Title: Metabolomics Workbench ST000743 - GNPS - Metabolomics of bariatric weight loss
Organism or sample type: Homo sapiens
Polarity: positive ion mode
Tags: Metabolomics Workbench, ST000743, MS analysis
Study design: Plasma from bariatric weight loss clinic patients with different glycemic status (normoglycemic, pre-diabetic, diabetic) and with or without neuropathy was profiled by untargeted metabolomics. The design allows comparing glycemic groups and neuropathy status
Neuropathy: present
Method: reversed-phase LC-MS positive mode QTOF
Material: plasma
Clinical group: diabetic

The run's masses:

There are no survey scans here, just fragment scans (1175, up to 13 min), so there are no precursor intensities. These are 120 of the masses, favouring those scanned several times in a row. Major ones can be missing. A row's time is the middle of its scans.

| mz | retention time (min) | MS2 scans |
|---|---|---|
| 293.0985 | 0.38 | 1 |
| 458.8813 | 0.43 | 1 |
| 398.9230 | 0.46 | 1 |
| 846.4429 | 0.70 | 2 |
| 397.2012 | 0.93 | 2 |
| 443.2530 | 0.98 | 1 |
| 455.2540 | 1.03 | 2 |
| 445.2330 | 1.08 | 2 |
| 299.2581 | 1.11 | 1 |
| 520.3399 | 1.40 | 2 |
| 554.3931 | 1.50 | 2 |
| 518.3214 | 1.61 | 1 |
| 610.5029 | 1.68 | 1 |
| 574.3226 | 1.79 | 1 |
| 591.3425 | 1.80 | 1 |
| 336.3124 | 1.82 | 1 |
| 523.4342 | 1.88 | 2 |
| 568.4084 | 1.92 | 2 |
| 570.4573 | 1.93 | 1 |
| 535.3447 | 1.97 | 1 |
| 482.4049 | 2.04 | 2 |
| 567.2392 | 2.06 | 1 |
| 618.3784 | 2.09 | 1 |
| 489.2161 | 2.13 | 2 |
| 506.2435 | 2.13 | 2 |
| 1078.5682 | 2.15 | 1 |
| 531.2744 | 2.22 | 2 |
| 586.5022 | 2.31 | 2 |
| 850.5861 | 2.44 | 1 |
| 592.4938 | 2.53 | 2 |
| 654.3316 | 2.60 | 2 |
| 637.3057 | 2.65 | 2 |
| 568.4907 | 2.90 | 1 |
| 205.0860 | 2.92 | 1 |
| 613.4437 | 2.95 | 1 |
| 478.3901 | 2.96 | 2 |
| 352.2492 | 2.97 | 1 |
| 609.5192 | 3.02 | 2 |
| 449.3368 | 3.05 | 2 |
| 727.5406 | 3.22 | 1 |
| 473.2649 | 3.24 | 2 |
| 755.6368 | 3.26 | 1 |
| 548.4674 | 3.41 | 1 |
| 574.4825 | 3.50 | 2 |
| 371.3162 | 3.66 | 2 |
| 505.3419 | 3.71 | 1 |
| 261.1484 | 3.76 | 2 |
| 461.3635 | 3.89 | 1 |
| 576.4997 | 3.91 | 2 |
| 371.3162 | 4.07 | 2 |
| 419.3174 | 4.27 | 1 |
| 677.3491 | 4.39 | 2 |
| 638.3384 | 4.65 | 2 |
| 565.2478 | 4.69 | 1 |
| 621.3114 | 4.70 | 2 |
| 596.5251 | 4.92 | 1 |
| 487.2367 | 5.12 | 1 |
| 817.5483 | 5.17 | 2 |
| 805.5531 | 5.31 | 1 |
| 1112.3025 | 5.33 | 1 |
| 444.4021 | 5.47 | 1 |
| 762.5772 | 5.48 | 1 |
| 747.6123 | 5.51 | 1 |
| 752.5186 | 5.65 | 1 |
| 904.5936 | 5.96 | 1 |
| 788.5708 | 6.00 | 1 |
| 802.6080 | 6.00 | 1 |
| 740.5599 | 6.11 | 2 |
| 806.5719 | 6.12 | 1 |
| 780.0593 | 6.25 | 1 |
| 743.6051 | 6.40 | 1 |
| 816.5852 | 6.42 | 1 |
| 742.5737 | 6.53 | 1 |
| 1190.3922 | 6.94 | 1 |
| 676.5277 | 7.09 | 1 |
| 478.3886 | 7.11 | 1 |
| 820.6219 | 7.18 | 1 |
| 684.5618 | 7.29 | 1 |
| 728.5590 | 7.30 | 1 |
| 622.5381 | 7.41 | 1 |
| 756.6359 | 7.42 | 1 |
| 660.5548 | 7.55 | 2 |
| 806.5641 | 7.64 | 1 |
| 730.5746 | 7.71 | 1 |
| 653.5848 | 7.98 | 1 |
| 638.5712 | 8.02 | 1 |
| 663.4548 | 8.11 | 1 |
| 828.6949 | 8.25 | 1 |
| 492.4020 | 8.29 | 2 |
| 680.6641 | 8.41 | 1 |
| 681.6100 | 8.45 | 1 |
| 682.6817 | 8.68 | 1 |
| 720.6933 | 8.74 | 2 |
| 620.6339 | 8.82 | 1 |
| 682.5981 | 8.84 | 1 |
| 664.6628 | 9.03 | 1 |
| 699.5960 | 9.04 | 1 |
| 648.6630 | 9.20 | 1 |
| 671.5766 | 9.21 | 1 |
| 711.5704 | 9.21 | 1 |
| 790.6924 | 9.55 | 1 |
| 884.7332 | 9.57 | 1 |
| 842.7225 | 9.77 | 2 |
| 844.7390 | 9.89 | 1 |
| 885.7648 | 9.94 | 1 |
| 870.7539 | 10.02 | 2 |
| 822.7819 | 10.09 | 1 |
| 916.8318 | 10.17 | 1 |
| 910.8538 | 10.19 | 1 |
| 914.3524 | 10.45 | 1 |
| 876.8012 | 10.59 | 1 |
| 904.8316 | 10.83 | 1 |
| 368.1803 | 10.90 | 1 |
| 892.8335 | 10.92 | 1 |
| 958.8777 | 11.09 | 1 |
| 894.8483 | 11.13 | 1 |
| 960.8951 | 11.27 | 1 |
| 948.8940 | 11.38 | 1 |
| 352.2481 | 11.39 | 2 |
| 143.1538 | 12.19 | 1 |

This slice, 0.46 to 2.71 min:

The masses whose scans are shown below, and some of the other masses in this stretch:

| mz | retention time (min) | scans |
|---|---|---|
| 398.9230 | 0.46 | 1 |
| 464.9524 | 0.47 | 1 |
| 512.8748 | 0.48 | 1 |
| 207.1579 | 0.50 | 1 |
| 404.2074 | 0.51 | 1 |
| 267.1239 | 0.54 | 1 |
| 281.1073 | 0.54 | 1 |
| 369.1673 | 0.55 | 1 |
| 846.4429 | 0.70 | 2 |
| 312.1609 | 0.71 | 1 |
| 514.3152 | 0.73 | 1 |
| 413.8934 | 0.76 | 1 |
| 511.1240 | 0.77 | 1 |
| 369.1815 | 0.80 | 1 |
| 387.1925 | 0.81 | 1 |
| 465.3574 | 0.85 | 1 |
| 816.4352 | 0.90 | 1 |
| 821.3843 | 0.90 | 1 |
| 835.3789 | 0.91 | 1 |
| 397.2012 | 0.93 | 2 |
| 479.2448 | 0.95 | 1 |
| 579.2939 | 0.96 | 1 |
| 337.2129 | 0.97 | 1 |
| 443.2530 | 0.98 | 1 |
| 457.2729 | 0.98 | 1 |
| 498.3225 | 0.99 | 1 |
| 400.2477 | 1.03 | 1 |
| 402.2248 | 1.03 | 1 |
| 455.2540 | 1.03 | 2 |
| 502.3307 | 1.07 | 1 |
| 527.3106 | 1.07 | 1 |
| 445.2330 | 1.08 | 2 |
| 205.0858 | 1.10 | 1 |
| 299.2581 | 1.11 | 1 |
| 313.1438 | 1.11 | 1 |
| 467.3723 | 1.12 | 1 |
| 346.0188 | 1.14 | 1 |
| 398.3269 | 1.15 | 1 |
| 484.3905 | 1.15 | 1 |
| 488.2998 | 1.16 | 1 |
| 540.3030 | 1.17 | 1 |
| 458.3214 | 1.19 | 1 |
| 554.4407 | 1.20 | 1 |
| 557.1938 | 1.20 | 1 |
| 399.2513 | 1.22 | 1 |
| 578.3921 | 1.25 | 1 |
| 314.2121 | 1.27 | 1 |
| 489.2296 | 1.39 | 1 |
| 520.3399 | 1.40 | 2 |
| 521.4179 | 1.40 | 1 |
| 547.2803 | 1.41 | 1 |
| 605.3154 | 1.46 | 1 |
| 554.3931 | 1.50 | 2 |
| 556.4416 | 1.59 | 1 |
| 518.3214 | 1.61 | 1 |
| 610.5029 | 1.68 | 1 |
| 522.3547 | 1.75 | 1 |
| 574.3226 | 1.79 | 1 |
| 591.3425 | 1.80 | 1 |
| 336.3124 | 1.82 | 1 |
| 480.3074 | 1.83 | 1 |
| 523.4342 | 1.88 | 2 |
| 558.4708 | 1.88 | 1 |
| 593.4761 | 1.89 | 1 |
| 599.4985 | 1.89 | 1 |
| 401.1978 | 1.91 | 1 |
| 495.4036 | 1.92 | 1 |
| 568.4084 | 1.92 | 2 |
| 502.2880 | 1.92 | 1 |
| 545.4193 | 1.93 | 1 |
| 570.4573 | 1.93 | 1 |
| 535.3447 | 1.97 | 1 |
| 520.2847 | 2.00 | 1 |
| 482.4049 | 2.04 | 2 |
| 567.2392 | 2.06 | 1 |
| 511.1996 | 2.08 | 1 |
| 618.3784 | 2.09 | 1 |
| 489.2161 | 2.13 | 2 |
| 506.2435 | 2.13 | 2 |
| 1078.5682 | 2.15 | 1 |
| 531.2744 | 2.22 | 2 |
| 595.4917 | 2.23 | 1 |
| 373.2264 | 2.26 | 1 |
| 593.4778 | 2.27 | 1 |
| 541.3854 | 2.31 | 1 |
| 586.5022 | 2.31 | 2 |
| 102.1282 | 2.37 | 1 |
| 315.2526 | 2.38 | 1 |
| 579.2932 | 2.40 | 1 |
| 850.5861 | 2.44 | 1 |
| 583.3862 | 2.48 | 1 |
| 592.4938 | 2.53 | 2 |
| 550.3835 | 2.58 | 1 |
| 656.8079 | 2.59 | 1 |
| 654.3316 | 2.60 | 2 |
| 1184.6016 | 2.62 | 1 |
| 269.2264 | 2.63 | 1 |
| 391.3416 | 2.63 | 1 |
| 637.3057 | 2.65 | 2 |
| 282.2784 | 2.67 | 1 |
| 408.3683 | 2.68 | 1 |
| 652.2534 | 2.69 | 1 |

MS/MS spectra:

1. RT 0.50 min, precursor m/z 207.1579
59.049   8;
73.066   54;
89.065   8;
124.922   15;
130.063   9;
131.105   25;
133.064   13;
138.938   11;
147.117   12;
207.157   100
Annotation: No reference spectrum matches. Tentative formulas, best first: C10H23O4+ 0.20. Low-mass fragments fit 73.066 C4H9O+, 59.049 C3H7O+.

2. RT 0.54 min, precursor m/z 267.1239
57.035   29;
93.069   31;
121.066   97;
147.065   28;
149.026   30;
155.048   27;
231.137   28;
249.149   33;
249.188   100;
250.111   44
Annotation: Tentative composition C14H19O5+. A better scan would help confirm this.

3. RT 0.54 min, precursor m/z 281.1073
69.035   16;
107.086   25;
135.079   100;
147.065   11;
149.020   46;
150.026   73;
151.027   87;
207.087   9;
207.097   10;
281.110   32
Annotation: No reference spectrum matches. Formula: undetermined. Low-mass fragments fit 107.086 C8H11+.

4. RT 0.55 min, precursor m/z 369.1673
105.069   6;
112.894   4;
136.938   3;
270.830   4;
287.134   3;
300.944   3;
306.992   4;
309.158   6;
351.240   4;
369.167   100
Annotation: Tentative composition C22H25O5+. A better scan would help confirm this.

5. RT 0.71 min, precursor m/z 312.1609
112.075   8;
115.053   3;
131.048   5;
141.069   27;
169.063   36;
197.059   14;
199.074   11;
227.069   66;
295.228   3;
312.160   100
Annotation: [M+H]+ of C19H21NO3, probably Piperettine, O=C(C=CC=CC=Cc1ccc2c(c1)OCO2)N1CCCCC1. (p = 0.71).
Peaks:
  312.160 precursor
  227.069 C14H11O3+ (C5H11N lost)
  199.074 C13H11O2+
  197.059 C13H9O2+
  141.069 C11H9+
  131.048 C9H7O+
  115.053 C9H7+
  112.075 C6H10NO+
Structure candidates for C19H21NO3 [M+H]+, most likely first:
  Piperettine, O=C(C=CC=CC=Cc1ccc2c(c1)OCO2)N1CCCCC1 (0.71)
  not listed (0.29)

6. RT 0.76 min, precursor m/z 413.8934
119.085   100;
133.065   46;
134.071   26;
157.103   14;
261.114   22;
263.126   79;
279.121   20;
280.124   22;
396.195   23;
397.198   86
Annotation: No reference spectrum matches. Formula: undetermined. Low-mass fragments fit 134.071 C7H8N3+, 119.085 C9H11+.

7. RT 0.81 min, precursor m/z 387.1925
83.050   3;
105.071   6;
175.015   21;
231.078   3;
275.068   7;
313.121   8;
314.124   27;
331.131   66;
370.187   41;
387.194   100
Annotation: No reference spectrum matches. Tentative formulas, best first: C13H33N4O5P2+ 0.12. Precursor loses C4H8 to 331.131.

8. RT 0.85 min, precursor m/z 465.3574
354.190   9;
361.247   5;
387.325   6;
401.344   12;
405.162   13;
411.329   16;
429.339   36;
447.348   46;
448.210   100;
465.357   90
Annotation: Tentative composition C28H49O5+. A better scan would help confirm this.

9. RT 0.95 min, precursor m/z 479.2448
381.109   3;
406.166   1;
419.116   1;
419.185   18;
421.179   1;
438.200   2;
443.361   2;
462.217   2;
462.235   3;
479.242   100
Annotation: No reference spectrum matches. Tentative formulas, best first: C30H31N4O2+ 0.37. Precursor loses NH3 to 462.217.

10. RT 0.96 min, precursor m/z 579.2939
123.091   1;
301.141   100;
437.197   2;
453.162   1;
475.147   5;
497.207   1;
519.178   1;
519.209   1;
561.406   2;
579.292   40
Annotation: Tentative composition C32H44NaO8+. (p = 0.66)

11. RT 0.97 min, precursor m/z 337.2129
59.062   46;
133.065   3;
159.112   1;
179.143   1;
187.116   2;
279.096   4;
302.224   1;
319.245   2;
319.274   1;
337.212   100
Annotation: Tentative composition C18H34KO3+. Another ion of the same compound would help confirm this.

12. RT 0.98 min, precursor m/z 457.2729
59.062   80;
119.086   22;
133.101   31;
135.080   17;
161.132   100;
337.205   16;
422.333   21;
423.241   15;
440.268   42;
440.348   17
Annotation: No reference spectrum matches. Formula: undetermined. Low-mass fragments fit 161.132 C12H17+, 135.080 C9H11O+, 133.101 C10H13+, 119.086 C9H11+.

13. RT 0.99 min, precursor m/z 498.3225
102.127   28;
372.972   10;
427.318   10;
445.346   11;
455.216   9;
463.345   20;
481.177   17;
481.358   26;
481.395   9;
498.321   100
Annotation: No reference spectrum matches. Formula: undetermined. Low-mass fragments fit 102.127 C6H16N+.

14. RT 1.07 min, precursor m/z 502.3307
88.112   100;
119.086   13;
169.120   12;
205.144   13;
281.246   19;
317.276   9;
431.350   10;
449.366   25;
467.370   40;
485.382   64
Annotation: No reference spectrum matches. Formula: undetermined. Low-mass fragments fit 119.086 C9H11+, 88.112 C5H14N+.

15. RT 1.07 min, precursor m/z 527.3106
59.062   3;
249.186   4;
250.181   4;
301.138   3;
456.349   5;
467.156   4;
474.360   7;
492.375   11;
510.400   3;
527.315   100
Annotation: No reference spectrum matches. Formula: undetermined.

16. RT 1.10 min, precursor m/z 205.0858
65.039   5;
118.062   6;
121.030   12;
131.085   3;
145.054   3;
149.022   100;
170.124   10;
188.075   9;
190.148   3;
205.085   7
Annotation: [M+H-H2O]+ of C12H14O4, probably Monobutyl phthalate, CCCCOC(=O)c1ccccc1C(=O)O. A better scan would help confirm this. (p = 0.74).
Peaks:
  205.085 precursor
  149.022 C8H5O3+ (C4H8 lost)
  65.039 C5H5+
Structure candidates for C12H14O4 [M+H-H2O]+, most likely first:
  Monobutyl phthalate, CCCCOC(=O)c1ccccc1C(=O)O (0.74)
  not listed (0.26)

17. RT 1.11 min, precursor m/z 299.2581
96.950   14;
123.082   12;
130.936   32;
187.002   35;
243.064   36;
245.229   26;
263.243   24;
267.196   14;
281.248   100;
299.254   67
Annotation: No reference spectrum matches. Formula: undetermined. Precursor loses H2O to 281.248.

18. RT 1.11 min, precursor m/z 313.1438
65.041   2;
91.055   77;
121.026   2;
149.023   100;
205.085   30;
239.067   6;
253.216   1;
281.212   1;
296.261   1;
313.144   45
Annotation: Likely Benzyl butyl phthalate, CCCCOC(=O)c1ccccc1C(=O)OCc1ccccc1 or a close isomer (C19H20O4, [M+H]+). (p = 0.81).
Peaks:
  313.144 precursor
  205.085 C12H13O3+
  149.023 C8H5O3+
  91.055 C7H7+
Structure candidates for C19H20O4 [M+H]+, most likely first:
  Benzyl butyl phthalate, CCCCOC(=O)c1ccccc1C(=O)OCc1ccccc1 (0.45)
  not listed (0.55)

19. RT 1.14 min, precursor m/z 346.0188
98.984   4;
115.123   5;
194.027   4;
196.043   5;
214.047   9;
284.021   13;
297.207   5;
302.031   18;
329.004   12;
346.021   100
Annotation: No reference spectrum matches. Formula: undetermined. Low-mass fragments fit 115.123 C6H15N2+.

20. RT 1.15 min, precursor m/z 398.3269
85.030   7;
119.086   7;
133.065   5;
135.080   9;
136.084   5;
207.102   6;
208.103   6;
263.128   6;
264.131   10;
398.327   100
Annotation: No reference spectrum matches. Formula: undetermined.

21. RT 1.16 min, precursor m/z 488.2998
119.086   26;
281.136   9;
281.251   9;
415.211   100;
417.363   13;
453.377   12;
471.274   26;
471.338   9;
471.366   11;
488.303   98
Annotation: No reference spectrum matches. Formula: undetermined. Precursor loses NH3 to 471.274. Low-mass fragments fit 119.086 C9H11+.

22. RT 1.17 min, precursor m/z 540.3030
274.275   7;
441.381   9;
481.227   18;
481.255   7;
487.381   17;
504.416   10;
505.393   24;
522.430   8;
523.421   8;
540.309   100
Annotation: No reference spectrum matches. Formula: undetermined. Precursor loses C3H9N to 481.227.

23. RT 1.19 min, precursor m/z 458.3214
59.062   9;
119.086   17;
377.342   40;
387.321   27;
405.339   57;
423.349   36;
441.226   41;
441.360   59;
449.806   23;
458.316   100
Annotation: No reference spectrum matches. Formula: undetermined. Low-mass fragments fit 119.086 C9H11+.

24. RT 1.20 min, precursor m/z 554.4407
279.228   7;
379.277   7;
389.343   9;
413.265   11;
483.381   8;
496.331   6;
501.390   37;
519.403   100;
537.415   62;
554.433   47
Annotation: Tentative composition C32H60NO6+. (p = 0.59).
Peaks:
  537.415 C32H57O6+ (NH3 lost)
  519.403 C32H55O5+ (H2O + NH3 lost)
  501.390 C32H53O4+ (2 H2O + NH3 lost)
  483.381 C32H51O3+
  389.343 C26H45O2+
Structure candidates for C32H56O6 [M+NH4]+, most likely first:
  2,3-bis(2-oxotetradecyl)but-2-enedioic acid, CCCCCCCCCCCCC(=O)CC(C(=O)O)=C(CC(=O)CCCCCCCCCCCC)C(=O)O (0.06)
  CCCCCCC1CC(C2CCC(C(=O)O)C(O)C2)C(CCCCCC)CC1C1CCC(C(=O)O)C(O)C1 (0.04)
  not listed (0.90)

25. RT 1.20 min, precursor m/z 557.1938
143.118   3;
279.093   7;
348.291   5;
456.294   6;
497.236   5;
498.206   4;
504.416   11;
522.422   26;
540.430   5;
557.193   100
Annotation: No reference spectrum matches. Formula: undetermined. Low-mass fragments fit 143.118 C7H15N2O+.

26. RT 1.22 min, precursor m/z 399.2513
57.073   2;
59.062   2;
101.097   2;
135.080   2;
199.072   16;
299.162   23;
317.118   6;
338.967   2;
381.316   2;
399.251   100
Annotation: Tentatively Tri(butoxyethyl)phosphate, CCCCOCCOP(=O)(OCCOCCCC)OCCOCCCC (C18H39O7P, [M+H]+). (p = 0.58).
Peaks:
  399.251 precursor
  299.162 C12H28O6P+
  199.072 C6H16O5P+
  135.080 C9H11O+
Structure candidates for C18H39O7P [M+H]+, most likely first:
  Tri(butoxyethyl)phosphate, CCCCOCCOP(=O)(OCCOCCCC)OCCOCCCC (0.67)
  tris[1-(2-methylpropoxy)ethyl] phosphate, CC(C)COC(C)OP(=O)(OC(C)OCC(C)C)OC(C)OCC(C)C (0.09)
  not listed (0.24)

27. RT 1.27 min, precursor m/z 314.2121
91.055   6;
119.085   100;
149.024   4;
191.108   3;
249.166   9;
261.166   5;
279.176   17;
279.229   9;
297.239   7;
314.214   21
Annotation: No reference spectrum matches. Tentative formulas, best first: C20H28NO2+ 0.35. Low-mass fragments fit 119.085 C9H11+.

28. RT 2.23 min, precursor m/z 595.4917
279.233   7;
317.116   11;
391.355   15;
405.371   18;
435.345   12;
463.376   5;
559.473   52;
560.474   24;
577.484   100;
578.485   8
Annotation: Ion C36H67O6+, likely [M+H]+ of C36H66O6; structure open. (p = 0.85).
Peaks:
  577.484 C36H65O5+ (H2O lost)
  559.473 C36H63O4+ (2 H2O lost)
  463.376 C29H51O4+
  435.345 C27H47O4+
  405.371 C27H49O2+
  391.355 C26H47O2+
  279.233 C18H31O2+

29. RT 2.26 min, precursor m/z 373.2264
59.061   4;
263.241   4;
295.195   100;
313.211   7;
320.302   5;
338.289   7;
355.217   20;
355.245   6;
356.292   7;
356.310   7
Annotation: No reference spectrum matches. Tentative formulas, best first: C17H33N4O3S+ 0.19.

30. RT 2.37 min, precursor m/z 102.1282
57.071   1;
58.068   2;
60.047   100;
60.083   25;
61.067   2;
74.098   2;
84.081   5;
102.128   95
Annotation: Tentative composition C6H16N+.

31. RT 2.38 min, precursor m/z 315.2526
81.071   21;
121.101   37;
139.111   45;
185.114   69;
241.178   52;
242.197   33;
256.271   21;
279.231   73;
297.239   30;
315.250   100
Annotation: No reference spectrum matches. Formula: undetermined. Precursor loses 2 H2O to 279.231.

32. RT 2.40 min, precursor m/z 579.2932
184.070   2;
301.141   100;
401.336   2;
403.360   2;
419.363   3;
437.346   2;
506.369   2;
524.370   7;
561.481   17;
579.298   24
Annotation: Tentative composition C32H44NaO8+. The call may need more than this one scan. (p = 0.54).
Peaks:
  579.298 precursor
  301.141 C16H22NaO4+

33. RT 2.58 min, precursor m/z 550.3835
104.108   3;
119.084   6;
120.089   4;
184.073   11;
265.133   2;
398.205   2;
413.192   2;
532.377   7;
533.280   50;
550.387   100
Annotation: The ion is C28H57NO7P+.

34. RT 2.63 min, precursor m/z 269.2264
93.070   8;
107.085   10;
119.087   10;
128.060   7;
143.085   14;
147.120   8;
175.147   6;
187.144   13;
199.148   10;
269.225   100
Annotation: The ion is C20H29+.

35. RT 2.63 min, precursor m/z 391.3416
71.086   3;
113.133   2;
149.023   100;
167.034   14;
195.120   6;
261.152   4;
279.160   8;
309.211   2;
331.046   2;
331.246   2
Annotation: Tentative composition C22H47O5+. Another ion of the same compound would help confirm this.

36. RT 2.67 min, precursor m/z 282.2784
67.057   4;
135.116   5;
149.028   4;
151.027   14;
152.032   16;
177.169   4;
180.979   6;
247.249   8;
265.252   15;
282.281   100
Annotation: Tentative composition C18H36NO+.

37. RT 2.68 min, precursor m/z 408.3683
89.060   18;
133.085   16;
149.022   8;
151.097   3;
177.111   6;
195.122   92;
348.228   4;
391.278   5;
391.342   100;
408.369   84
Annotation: [M+NH4]+ of C22H46O5; a weak lead is 2-[2-[2-(2-tetradecoxyethoxy)ethoxy]ethoxy]ethanol, CCCCCCCCCCCCCCOCCOCCOCCOCCO or something close to it. (p = 0.51).
Peaks:
  408.369 precursor
  391.342 C22H47O5+ (NH3 lost)
  195.122 C8H19O5+

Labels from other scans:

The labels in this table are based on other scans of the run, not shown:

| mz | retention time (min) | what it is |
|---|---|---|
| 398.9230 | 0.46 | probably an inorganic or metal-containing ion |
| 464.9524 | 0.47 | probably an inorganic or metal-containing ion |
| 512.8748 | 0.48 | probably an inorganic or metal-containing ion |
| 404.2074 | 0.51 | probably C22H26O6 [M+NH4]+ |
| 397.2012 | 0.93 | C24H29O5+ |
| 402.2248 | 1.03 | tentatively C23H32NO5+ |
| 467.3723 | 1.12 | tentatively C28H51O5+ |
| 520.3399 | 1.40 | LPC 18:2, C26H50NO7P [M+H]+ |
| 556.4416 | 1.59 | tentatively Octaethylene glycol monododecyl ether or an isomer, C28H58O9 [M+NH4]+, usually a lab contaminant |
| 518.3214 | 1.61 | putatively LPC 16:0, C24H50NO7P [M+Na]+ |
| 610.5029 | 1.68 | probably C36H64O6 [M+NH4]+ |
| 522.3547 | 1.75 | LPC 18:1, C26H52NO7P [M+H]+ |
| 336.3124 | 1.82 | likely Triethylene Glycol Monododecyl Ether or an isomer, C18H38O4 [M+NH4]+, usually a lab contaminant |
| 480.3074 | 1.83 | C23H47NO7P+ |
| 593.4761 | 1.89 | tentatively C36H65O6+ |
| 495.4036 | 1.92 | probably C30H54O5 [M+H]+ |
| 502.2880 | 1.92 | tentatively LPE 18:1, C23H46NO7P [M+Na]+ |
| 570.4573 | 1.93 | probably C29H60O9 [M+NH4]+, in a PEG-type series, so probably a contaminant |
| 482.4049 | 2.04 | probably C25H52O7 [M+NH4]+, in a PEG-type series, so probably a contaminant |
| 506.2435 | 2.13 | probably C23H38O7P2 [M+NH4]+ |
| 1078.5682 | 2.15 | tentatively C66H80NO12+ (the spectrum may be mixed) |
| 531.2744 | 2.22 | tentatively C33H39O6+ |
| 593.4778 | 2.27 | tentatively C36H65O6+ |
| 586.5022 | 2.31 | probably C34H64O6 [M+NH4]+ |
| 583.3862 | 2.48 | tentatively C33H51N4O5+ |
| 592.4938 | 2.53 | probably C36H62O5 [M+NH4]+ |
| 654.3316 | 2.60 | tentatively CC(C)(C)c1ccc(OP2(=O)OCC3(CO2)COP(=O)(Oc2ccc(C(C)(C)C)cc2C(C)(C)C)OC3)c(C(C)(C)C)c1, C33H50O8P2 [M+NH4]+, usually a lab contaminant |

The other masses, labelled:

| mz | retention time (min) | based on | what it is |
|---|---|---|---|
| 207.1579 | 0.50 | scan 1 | not assigned |
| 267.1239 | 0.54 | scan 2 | tentatively C14H19O5+ |
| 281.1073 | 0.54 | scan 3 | not assigned |
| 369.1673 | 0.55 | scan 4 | tentatively C22H25O5+ |
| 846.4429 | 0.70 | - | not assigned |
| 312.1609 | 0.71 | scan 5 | likely Piperettine, C19H21NO3 [M+H]+ |
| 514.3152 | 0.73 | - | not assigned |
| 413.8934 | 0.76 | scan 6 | not assigned |
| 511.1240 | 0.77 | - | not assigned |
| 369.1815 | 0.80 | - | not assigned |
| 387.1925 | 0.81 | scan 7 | not assigned |
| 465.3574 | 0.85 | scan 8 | tentatively C28H49O5+ |
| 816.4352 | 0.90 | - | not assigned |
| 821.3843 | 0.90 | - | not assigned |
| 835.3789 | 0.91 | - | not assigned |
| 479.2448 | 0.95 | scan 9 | not assigned |
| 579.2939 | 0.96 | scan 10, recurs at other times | tentatively C32H44NaO8+ (perhaps background, or a peak's tail) |
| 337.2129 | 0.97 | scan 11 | tentatively C18H34KO3+ |
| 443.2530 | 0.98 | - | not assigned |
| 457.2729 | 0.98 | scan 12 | not assigned |
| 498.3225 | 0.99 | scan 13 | not assigned |
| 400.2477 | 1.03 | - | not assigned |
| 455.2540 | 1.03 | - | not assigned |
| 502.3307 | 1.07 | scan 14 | not assigned |
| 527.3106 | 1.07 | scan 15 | not assigned |
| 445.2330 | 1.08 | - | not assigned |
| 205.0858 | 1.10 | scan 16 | likely Monobutyl phthalate, C12H14O4 [M+H-H2O]+, usually a lab contaminant |
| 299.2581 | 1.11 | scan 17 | not assigned |
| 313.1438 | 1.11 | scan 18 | likely Benzyl butyl phthalate or an isomer, C19H20O4 [M+H]+, usually a lab contaminant |
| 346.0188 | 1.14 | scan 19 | not assigned |
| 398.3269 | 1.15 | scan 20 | not assigned |
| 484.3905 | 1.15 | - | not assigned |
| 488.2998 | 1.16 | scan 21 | not assigned |
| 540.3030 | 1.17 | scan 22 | not assigned |
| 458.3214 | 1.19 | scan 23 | not assigned |
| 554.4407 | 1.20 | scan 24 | tentatively C32H60NO6+ |
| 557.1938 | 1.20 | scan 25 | not assigned |
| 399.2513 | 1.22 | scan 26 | tentatively Tri(butoxyethyl)phosphate, C18H39O7P [M+H]+, usually a lab contaminant |
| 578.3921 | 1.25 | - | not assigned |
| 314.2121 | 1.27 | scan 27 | not assigned |
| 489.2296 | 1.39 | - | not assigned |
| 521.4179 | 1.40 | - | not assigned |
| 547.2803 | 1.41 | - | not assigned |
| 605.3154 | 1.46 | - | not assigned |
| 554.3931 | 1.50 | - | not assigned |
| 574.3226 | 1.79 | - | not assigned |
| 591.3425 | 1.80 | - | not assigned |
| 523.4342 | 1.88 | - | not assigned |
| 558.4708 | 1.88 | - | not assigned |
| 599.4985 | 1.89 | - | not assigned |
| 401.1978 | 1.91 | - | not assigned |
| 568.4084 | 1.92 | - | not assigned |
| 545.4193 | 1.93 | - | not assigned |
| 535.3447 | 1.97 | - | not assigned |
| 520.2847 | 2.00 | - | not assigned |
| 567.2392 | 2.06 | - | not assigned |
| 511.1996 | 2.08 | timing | probably [M+Na]+ of the molecule that gives 506.2435 (C23H38O7P2) |
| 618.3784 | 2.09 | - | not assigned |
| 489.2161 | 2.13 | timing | probably [M+H]+ of the molecule that gives 506.2435 (C23H38O7P2) |
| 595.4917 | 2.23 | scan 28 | probably C36H66O6 [M+H]+ |
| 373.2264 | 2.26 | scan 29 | not assigned |
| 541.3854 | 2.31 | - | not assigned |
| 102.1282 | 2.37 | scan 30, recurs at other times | tentatively C6H16N+ (perhaps background, or a peak's tail) |
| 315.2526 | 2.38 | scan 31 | not assigned |
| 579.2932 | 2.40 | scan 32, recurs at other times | tentatively C32H44NaO8+ (perhaps background, or a peak's tail) |
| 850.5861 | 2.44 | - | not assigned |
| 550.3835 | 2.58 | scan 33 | probably C28H57NO7P+ |
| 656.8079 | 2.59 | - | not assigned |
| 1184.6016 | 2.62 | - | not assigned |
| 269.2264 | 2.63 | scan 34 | probably C20H29+ |
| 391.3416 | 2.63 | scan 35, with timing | probably [M+H]+ of the molecule that gives 408.3683 (C22H46O5), usually a lab contaminant |
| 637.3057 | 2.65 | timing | probably [M+H]+ of the molecule that gives 654.3316 (C33H50O8P2), usually a lab contaminant |
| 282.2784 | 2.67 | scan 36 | tentatively C18H36NO+ |
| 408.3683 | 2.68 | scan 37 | tentatively 2-[2-[2-(2-tetradecoxyethoxy)ethoxy]ethoxy]ethanol or an isomer, C22H46O5 [M+NH4]+, usually a lab contaminant |
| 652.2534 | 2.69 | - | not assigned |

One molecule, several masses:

- At 2.13 min, 3 masses probably come from one molecule, C23H38O7P2: 506.2435 [M+NH4]+, 489.2161 [M+H]+ and 511.1996 [M+Na]+.
- At 2.60 min, 2 masses probably come from one molecule, tentatively CC(C)(C)c1ccc(OP2(=O)OCC3(CO2)COP(=O)(Oc2ccc(C(C)(C)C)cc2C(C)(C)C)OC3)c(C(C)(C)C)c1 (C33H50O8P2), usually a lab contaminant: 654.3316 [M+NH4]+ and 637.3057 [M+H]+.
- At 2.68 min, 2 masses probably come from one molecule, tentatively 2-[2-[2-(2-tetradecoxyethoxy)ethoxy]ethoxy]ethanol or an isomer (C22H46O5), usually a lab contaminant: 408.3683 [M+NH4]+ and 391.3416 [M+H]+.